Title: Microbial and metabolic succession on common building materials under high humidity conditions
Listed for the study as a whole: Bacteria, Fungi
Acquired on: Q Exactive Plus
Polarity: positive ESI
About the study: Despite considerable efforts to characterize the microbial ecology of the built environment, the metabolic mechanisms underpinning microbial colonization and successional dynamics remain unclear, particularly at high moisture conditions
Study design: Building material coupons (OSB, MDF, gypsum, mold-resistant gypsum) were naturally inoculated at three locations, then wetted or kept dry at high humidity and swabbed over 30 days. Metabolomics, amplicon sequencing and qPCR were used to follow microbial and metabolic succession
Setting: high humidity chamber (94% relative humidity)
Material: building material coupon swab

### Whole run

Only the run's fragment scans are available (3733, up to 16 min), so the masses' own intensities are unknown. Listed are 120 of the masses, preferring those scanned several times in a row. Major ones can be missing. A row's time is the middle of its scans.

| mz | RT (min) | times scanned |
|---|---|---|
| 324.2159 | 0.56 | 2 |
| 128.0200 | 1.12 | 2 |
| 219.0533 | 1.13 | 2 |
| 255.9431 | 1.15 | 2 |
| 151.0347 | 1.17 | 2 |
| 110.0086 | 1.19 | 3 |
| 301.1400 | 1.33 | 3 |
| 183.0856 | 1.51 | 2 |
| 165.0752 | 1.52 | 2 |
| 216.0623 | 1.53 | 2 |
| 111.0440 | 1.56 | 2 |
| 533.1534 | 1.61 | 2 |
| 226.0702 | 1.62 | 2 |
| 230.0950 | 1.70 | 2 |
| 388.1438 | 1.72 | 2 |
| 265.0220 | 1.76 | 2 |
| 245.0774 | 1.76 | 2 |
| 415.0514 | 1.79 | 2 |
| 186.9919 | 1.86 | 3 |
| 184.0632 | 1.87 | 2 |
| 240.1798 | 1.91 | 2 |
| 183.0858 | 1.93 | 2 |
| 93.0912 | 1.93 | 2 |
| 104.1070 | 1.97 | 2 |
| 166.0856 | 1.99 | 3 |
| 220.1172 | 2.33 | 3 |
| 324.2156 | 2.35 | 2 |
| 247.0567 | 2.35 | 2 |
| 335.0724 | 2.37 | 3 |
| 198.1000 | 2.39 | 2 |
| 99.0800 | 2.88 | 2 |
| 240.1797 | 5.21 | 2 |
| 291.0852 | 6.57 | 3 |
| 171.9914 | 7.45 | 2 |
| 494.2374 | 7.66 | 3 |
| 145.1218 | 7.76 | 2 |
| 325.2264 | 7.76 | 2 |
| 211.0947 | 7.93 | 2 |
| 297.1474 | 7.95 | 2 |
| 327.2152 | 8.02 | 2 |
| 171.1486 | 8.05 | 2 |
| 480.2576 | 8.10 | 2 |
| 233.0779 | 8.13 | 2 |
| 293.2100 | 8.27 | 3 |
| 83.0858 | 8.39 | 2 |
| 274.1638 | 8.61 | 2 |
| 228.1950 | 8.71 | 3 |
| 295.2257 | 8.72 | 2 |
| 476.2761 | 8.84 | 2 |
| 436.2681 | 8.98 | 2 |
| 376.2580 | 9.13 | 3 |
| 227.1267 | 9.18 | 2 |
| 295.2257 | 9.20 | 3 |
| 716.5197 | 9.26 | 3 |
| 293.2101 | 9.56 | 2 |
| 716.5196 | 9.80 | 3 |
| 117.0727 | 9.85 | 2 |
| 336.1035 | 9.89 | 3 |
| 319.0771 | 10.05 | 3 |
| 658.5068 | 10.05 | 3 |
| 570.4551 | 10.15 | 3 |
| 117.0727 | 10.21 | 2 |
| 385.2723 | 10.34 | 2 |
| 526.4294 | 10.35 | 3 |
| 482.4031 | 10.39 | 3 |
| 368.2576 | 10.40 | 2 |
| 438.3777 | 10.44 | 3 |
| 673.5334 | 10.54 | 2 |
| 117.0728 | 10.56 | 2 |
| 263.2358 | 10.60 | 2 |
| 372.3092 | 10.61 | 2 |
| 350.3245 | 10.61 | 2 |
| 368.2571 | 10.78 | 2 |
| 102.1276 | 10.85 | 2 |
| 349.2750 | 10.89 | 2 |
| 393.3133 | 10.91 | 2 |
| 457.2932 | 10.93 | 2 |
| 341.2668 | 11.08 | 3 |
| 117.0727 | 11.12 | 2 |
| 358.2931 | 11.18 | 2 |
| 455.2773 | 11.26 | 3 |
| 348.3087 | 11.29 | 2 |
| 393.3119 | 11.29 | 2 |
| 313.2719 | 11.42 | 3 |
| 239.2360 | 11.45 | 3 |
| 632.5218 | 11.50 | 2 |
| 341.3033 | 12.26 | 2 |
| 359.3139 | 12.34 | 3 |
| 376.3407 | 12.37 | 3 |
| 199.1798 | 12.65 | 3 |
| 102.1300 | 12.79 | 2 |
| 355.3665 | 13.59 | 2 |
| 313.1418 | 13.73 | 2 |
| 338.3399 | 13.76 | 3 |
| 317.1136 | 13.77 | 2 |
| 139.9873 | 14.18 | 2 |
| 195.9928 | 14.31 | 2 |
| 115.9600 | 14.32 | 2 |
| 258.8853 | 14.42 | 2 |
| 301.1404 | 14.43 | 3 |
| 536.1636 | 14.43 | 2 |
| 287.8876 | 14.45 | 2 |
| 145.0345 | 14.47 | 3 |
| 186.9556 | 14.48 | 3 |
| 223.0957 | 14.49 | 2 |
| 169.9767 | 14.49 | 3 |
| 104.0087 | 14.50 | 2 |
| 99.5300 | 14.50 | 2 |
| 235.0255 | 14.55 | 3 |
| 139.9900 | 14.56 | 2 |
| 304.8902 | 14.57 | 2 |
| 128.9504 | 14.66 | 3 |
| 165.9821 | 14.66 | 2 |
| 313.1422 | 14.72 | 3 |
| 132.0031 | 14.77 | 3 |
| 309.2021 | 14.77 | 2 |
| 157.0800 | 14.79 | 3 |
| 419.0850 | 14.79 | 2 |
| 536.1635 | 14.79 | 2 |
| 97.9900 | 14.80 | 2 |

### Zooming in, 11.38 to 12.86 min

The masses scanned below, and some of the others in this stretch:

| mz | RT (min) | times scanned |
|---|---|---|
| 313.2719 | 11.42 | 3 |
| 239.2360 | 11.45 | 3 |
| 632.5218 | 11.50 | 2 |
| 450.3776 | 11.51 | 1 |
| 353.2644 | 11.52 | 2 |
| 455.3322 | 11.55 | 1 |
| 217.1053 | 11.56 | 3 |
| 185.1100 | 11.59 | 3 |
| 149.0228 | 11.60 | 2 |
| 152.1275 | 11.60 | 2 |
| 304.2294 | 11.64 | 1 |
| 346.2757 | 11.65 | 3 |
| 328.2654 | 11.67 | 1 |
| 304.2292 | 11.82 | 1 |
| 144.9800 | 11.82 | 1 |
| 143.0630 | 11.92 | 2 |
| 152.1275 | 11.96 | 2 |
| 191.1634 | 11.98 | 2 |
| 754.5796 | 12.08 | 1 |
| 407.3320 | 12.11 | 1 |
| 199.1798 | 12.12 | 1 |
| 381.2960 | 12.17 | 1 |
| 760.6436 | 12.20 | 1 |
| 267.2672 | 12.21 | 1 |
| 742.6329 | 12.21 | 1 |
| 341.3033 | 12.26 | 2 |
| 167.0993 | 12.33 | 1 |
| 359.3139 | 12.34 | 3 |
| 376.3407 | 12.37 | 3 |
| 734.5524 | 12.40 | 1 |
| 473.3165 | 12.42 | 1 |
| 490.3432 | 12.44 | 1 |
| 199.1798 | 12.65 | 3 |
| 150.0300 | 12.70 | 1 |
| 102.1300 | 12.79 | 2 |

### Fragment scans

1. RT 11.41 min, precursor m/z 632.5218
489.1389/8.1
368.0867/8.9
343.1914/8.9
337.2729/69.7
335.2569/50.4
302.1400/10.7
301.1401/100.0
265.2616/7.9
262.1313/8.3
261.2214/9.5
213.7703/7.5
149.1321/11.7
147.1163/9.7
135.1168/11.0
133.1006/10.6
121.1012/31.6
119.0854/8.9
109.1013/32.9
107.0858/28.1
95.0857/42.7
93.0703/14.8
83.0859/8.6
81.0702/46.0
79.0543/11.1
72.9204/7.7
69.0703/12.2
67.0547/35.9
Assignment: The ion is C39H70NO5+. (p = 1.00).
Peak formulas, by exact mass: 67.0547 C5H7+; 69.0703 C5H9+; 79.0543 C6H7+; 81.0702 C6H9+; 83.0859 C6H11+; 93.0703 C7H9+; 95.0857 C7H11+; 107.0858 C8H11+; 109.1013 C8H13+; 119.0854 C9H11+; 121.1012 C9H13+; 133.1006 C10H13+; 135.1168 C10H15+; 147.1163 C11H15+; 149.1321 C11H17+; 261.2214 C18H29O+; 335.2569 C21H35O3+; 337.2729 C21H37O3+; 343.1914 C21H27O4+

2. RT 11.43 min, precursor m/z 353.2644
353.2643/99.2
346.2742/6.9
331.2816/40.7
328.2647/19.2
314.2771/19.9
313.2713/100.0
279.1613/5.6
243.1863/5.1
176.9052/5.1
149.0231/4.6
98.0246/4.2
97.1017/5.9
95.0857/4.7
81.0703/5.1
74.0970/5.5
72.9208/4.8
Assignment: Fragments with one fitting formula: 97.1017 C7H13+, 81.0703 C6H9+, 74.0970 C4H12N+.

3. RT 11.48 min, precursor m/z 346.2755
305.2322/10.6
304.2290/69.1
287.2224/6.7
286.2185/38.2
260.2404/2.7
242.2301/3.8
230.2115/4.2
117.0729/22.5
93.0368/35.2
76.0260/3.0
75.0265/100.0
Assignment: Losses from the precursor: C3H6 to 304.2290. Formula candidates: C19H40NO2S+ 0.12.

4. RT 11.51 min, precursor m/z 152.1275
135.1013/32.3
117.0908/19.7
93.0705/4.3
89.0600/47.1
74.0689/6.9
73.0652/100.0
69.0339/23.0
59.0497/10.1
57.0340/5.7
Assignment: Likely 2-(2-Ethoxyethoxy)ethanol, CCOCCOCCO (C6H14O3, [M+NH4]+). (p = 0.78).
Ranked candidates for C6H14O3 [M+NH4]+: 2-(2-Ethoxyethoxy)ethanol, CCOCCOCCO, p=0.78; something else, p=0.22
Peak formulas, by exact mass: 57.0340 C3H5O+; 59.0497 C3H7O+; 69.0339 C4H5O+; 73.0652 C4H9O+ from *CCOCC; 89.0600 C4H9O2+; 117.0908 C6H13O2+ (H2O + NH3 lost); 135.1013 C6H15O3+ (NH3 lost)

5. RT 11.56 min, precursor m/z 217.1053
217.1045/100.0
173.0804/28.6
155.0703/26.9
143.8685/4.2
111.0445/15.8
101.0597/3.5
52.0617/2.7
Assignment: Fragments with one fitting formula: 155.0703 C8H11O3+, 101.0597 C5H9O2+. Formula candidates: C10H17O5+ 0.36.

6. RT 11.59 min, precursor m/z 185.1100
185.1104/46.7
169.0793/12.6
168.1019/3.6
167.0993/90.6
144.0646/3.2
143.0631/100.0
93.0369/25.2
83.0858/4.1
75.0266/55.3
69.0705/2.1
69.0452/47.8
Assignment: Losses from the precursor: H2O to 167.0993, C3H6 to 143.0631. Fragments with one fitting formula: 69.0452 C3H5N2+.

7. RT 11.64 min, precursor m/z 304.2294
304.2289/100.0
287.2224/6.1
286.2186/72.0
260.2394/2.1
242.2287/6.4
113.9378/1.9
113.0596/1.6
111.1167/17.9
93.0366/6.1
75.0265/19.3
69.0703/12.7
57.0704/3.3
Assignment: Formula candidates: C16H34NO2S+ 0.57. Top candidate: [M+H]+ of C16H33NO2S. Under C16H34NO2S+: assigned ions: 286.2186 C16H32NOS+, 111.1167 C8H15+, 93.0366 C3H9OS+, 75.0265 C3H7S+, 69.0703 C5H9+, 57.0704 C4H9+.

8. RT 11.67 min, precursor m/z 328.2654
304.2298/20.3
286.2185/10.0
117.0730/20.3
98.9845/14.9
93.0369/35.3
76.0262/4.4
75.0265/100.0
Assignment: Losses from the precursor: C3H6 to 286.2185. Formula candidates: C19H38NOS+ 0.46.

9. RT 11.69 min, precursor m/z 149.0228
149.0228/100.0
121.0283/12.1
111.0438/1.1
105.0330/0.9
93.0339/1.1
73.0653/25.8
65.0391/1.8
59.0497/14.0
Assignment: The ion is C8H5O3+.

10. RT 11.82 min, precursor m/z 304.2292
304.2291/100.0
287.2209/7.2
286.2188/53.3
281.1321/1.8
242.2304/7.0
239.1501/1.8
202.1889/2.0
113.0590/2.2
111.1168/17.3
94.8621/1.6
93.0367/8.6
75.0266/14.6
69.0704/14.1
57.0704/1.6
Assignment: Losses from the precursor: H2O to 286.2188. Formula candidates: C16H34NO2S+ 0.52. Top candidate: [M+H]+ of C16H33NO2S. Under C16H34NO2S+: assigned product ions: 286.2188 C16H32NOS+, 113.0590 C6H9O2+, 111.1168 C8H15+, 93.0367 C3H9OS+, 75.0266 C3H7S+, 69.0704 C5H9+.

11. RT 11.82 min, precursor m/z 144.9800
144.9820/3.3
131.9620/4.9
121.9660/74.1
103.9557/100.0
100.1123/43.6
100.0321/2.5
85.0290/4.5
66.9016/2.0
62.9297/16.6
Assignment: Likely inorganic or metal-containing ion. (p = 0.80)

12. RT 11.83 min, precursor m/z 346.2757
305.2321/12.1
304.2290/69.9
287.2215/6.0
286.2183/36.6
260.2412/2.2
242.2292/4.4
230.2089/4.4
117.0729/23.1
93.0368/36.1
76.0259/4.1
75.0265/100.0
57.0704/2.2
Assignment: Losses from the precursor: C3H6 to 304.2290. Formula candidates: C19H40NO2S+ 0.21.

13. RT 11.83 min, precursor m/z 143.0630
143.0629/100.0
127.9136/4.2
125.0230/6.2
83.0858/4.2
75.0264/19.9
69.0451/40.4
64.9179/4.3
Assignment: Ion C6H11N2S+, likely [M+H]+ of C6H10N2S; structure open. A better scan would help confirm this. (p = 0.89).
Ranked candidates for C6H10N2S [M+H]+: 3-imidazol-1-ylpropane-1-thiol, SCCCn1ccnc1, p=0.20; 1-imidazol-1-ylpropane-2-thiol, CC(S)Cn1ccnc1, p=0.03; something else, p=0.77
Peak formulas, by exact mass: 69.0451 C3H5N2+ (C3H6S lost); 75.0264 C3H7S+ (C3H4N2 lost); 83.0858 C6H11+ (N2S lost); 143.0629 precursor

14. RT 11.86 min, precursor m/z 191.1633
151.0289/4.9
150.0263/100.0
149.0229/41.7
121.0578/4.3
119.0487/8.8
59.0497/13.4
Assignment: Ion formula probably C10H23O3+. Some main peaks are unassigned, so the spectrum may be mixed.

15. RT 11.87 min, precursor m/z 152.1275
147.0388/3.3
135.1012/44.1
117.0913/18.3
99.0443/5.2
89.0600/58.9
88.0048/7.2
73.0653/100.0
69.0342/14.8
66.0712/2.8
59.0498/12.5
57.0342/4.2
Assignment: Likely 2-(2-Ethoxyethoxy)ethanol, CCOCCOCCO (C6H14O3, [M+NH4]+). (p = 0.78). Class: Organooxygen compounds.
Ranked candidates for C6H14O3 [M+NH4]+: 2-(2-Ethoxyethoxy)ethanol, CCOCCOCCO, p=0.78; something else, p=0.22
Peak formulas, by exact mass: 57.0342 C3H5O+; 59.0498 C3H7O+; 69.0342 C4H5O+; 73.0653 C4H9O+ from *CCOCC; 89.0600 C4H9O2+; 117.0913 C6H13O2+ (H2O + NH3 lost); 135.1012 C6H15O3+ (NH3 lost)

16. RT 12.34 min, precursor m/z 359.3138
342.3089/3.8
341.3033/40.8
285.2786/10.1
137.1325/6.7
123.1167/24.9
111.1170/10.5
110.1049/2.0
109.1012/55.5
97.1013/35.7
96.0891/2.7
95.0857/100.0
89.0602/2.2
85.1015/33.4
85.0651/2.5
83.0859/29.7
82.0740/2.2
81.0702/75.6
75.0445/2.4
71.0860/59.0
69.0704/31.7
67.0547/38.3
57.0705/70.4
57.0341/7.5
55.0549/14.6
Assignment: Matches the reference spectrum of MG 18:0: C21H42O4, ion [M+H]+.
Peak formulas, by exact mass: 55.0549 C4H7+; 57.0341 C3H5O+; 57.0705 C4H9+; 67.0547 C5H7+; 69.0704 C5H9+; 71.0860 C5H11+; 75.0445 C3H7O2+; 81.0702 C6H9+; 83.0859 C6H11+; 85.0651 C5H9O+; 85.1015 C6H13+; 95.0857 C7H11+; 97.1013 C7H13+; 109.1012 C8H13+; 111.1170 C8H15+; 123.1167 C9H15+; 137.1325 C10H17+; 285.2786 C18H37O2+ (C3H6O2 lost); 341.3033 C21H41O3+ (H2O lost)

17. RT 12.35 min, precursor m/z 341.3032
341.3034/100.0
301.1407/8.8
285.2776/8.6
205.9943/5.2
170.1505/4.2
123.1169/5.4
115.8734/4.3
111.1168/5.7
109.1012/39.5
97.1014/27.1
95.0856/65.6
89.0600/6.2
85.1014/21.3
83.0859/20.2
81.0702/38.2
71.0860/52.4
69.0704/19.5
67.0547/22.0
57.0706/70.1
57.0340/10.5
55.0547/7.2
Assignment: Comes out with scan 16, and together they fit one molecule, C21H42O4, as [M+H]+ there and [M+H-H2O]+ here. The ion is then C21H41O3+.
Peak formulas, by exact mass: 55.0547 C4H7+; 57.0340 C3H5O+; 57.0706 C4H9+; 67.0547 C5H7+; 69.0704 C5H9+; 71.0860 C5H11+; 81.0702 C6H9+; 83.0859 C6H11+; 85.1014 C6H13+; 95.0856 C7H11+; 97.1014 C7H13+; 109.1012 C8H13+; 111.1168 C8H15+; 123.1169 C9H15+; 285.2776 C18H37O2+ (C3H4O lost); 341.3034 precursor

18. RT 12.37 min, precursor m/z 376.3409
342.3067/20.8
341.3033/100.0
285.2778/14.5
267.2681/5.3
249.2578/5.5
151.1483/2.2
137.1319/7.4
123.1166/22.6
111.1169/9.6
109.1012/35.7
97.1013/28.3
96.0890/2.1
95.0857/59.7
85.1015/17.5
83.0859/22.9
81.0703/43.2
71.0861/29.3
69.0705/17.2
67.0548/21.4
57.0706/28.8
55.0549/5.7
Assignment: Elutes with scan 16, and the two masses fit one molecule, C21H42O4, as [M+H]+ there and [M+NH4]+ here. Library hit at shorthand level: MG 18:0 | C21H42O4 | [M+NH4]+. The spectrum gives chain length, not branching or attachment site.
Peak formulas, by exact mass: 71.0861 C5H11+; 81.0703 C6H9+; 83.0859 C6H11+; 85.1015 C6H13+; 95.0857 C7H11+; 97.1013 C7H13+; 109.1012 C8H13+; 111.1169 C8H15+; 123.1166 C9H15+; 137.1319 C10H17+; 151.1483 C11H19+; 249.2578 C18H33+; 267.2681 C18H35O+; 285.2778 C18H37O2+ (C3H9NO2 lost); 341.3033 C21H41O3+ (H2O + NH3 lost)

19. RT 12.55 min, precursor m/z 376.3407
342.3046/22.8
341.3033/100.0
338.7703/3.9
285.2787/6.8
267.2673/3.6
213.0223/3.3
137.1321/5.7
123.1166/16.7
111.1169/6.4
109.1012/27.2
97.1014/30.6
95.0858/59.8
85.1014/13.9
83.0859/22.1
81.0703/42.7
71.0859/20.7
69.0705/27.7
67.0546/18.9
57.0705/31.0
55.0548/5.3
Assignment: This mass peaks at the same time as that of scan 16, and the two masses fit one molecule, C21H42O4, as [M+H]+ there and [M+NH4]+ here. Level 3: C21H42O4 | [M+NH4]+ | MG 18:0 or isomer.
Peak formulas, by exact mass: 71.0859 C5H11+; 81.0703 C6H9+; 83.0859 C6H11+; 85.1014 C6H13+; 95.0858 C7H11+; 97.1014 C7H13+; 109.1012 C8H13+; 111.1169 C8H15+; 123.1166 C9H15+; 137.1321 C10H17+; 267.2673 C18H35O+; 285.2787 C18H37O2+ (C3H9NO2 lost); 341.3033 C21H41O3+ (H2O + NH3 lost)

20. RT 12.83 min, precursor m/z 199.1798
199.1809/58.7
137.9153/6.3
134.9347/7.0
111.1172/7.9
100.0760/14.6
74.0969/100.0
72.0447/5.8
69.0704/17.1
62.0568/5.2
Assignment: Ion C11H23N2O+, likely [M+H]+ of C11H22N2O; structure open. (p = 0.93).
Ranked candidates for C11H22N2O [M+H]+: 3-cyclohexyl-1,1-diethylurea, CCN(CC)C(=O)NC1CCCCC1, p=0.20; something else, p=0.80
Peak formulas, by exact mass: 69.0704 C5H9+; 72.0447 C3H6NO+; 74.0969 C4H12N+; 100.0760 C5H10NO+ (C6H13N lost); 111.1172 C8H15+ (C3H8N2O lost); 199.1809 precursor

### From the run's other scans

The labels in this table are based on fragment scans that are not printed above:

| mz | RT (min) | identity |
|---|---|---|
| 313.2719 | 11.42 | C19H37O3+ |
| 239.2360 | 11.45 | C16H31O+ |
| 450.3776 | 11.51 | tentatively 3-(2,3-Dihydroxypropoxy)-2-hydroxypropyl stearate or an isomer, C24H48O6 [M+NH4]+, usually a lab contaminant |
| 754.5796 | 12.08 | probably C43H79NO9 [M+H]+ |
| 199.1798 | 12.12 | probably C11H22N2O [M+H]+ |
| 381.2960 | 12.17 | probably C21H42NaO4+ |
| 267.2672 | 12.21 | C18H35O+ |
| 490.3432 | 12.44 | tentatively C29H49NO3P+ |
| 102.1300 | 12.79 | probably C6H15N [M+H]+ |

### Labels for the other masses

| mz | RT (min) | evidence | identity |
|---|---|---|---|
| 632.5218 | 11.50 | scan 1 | C39H70NO5+ |
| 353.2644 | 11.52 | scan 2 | not assigned |
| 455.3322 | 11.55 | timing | probably [M+Na]+ of the molecule that gives 450.3776 (C24H48O6), usually a lab contaminant |
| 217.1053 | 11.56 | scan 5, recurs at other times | not assigned (perhaps background, or a peak's tail) |
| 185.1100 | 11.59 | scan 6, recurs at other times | not assigned (perhaps background, or a peak's tail) |
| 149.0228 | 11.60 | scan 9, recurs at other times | probably C8H5O3+ (perhaps background, or a peak's tail) |
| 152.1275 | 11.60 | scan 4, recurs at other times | likely 2-(2-Ethoxyethoxy)ethanol, C6H14O3 [M+NH4]+, usually a lab contaminant (perhaps background, or a peak's tail) |
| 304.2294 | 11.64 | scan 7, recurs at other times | not assigned (perhaps background, or a peak's tail) |
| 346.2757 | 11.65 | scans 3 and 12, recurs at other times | not assigned (perhaps background, or a peak's tail) |
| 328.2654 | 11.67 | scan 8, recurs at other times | not assigned (perhaps background, or a peak's tail) |
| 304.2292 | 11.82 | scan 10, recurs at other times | not assigned (perhaps background, or a peak's tail) |
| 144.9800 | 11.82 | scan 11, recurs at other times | probably an inorganic or metal-containing ion (perhaps background, or a peak's tail) |
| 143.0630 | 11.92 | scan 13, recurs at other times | probably C6H10N2S [M+H]+ (perhaps background, or a peak's tail) |
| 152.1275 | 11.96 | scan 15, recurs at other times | likely 2-(2-Ethoxyethoxy)ethanol, C6H14O3 [M+NH4]+, usually a lab contaminant (perhaps background, or a peak's tail) |
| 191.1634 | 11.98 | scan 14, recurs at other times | tentatively C10H23O3+ (the spectrum may be mixed) (perhaps background, or a peak's tail) |
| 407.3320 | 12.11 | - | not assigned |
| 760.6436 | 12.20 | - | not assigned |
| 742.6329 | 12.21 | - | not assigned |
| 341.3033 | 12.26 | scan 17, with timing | probably [M+H-H2O]+ of the molecule that gives 359.3139 (putatively MG 18:0) |
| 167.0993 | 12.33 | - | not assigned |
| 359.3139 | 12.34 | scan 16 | putatively MG 18:0, C21H42O4 [M+H]+ |
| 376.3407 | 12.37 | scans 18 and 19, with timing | probably [M+NH4]+ of the molecule that gives 359.3139 (putatively MG 18:0) |
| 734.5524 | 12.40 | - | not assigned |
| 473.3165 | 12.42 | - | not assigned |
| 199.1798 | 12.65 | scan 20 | probably C11H22N2O [M+H]+ |
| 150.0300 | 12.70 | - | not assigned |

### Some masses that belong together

- At 11.51 min, 2 masses probably come from one molecule, tentatively 3-(2,3-Dihydroxypropoxy)-2-hydroxypropyl stearate or an isomer (C24H48O6), usually a lab contaminant: 450.3776 [M+NH4]+ and 455.3322 [M+Na]+.
- At 12.34 min, 3 masses probably come from one molecule, putatively MG 18:0 (C21H42O4): 359.3139 [M+H]+, 376.3407 [M+NH4]+ and 341.3033 [M+H-H2O]+.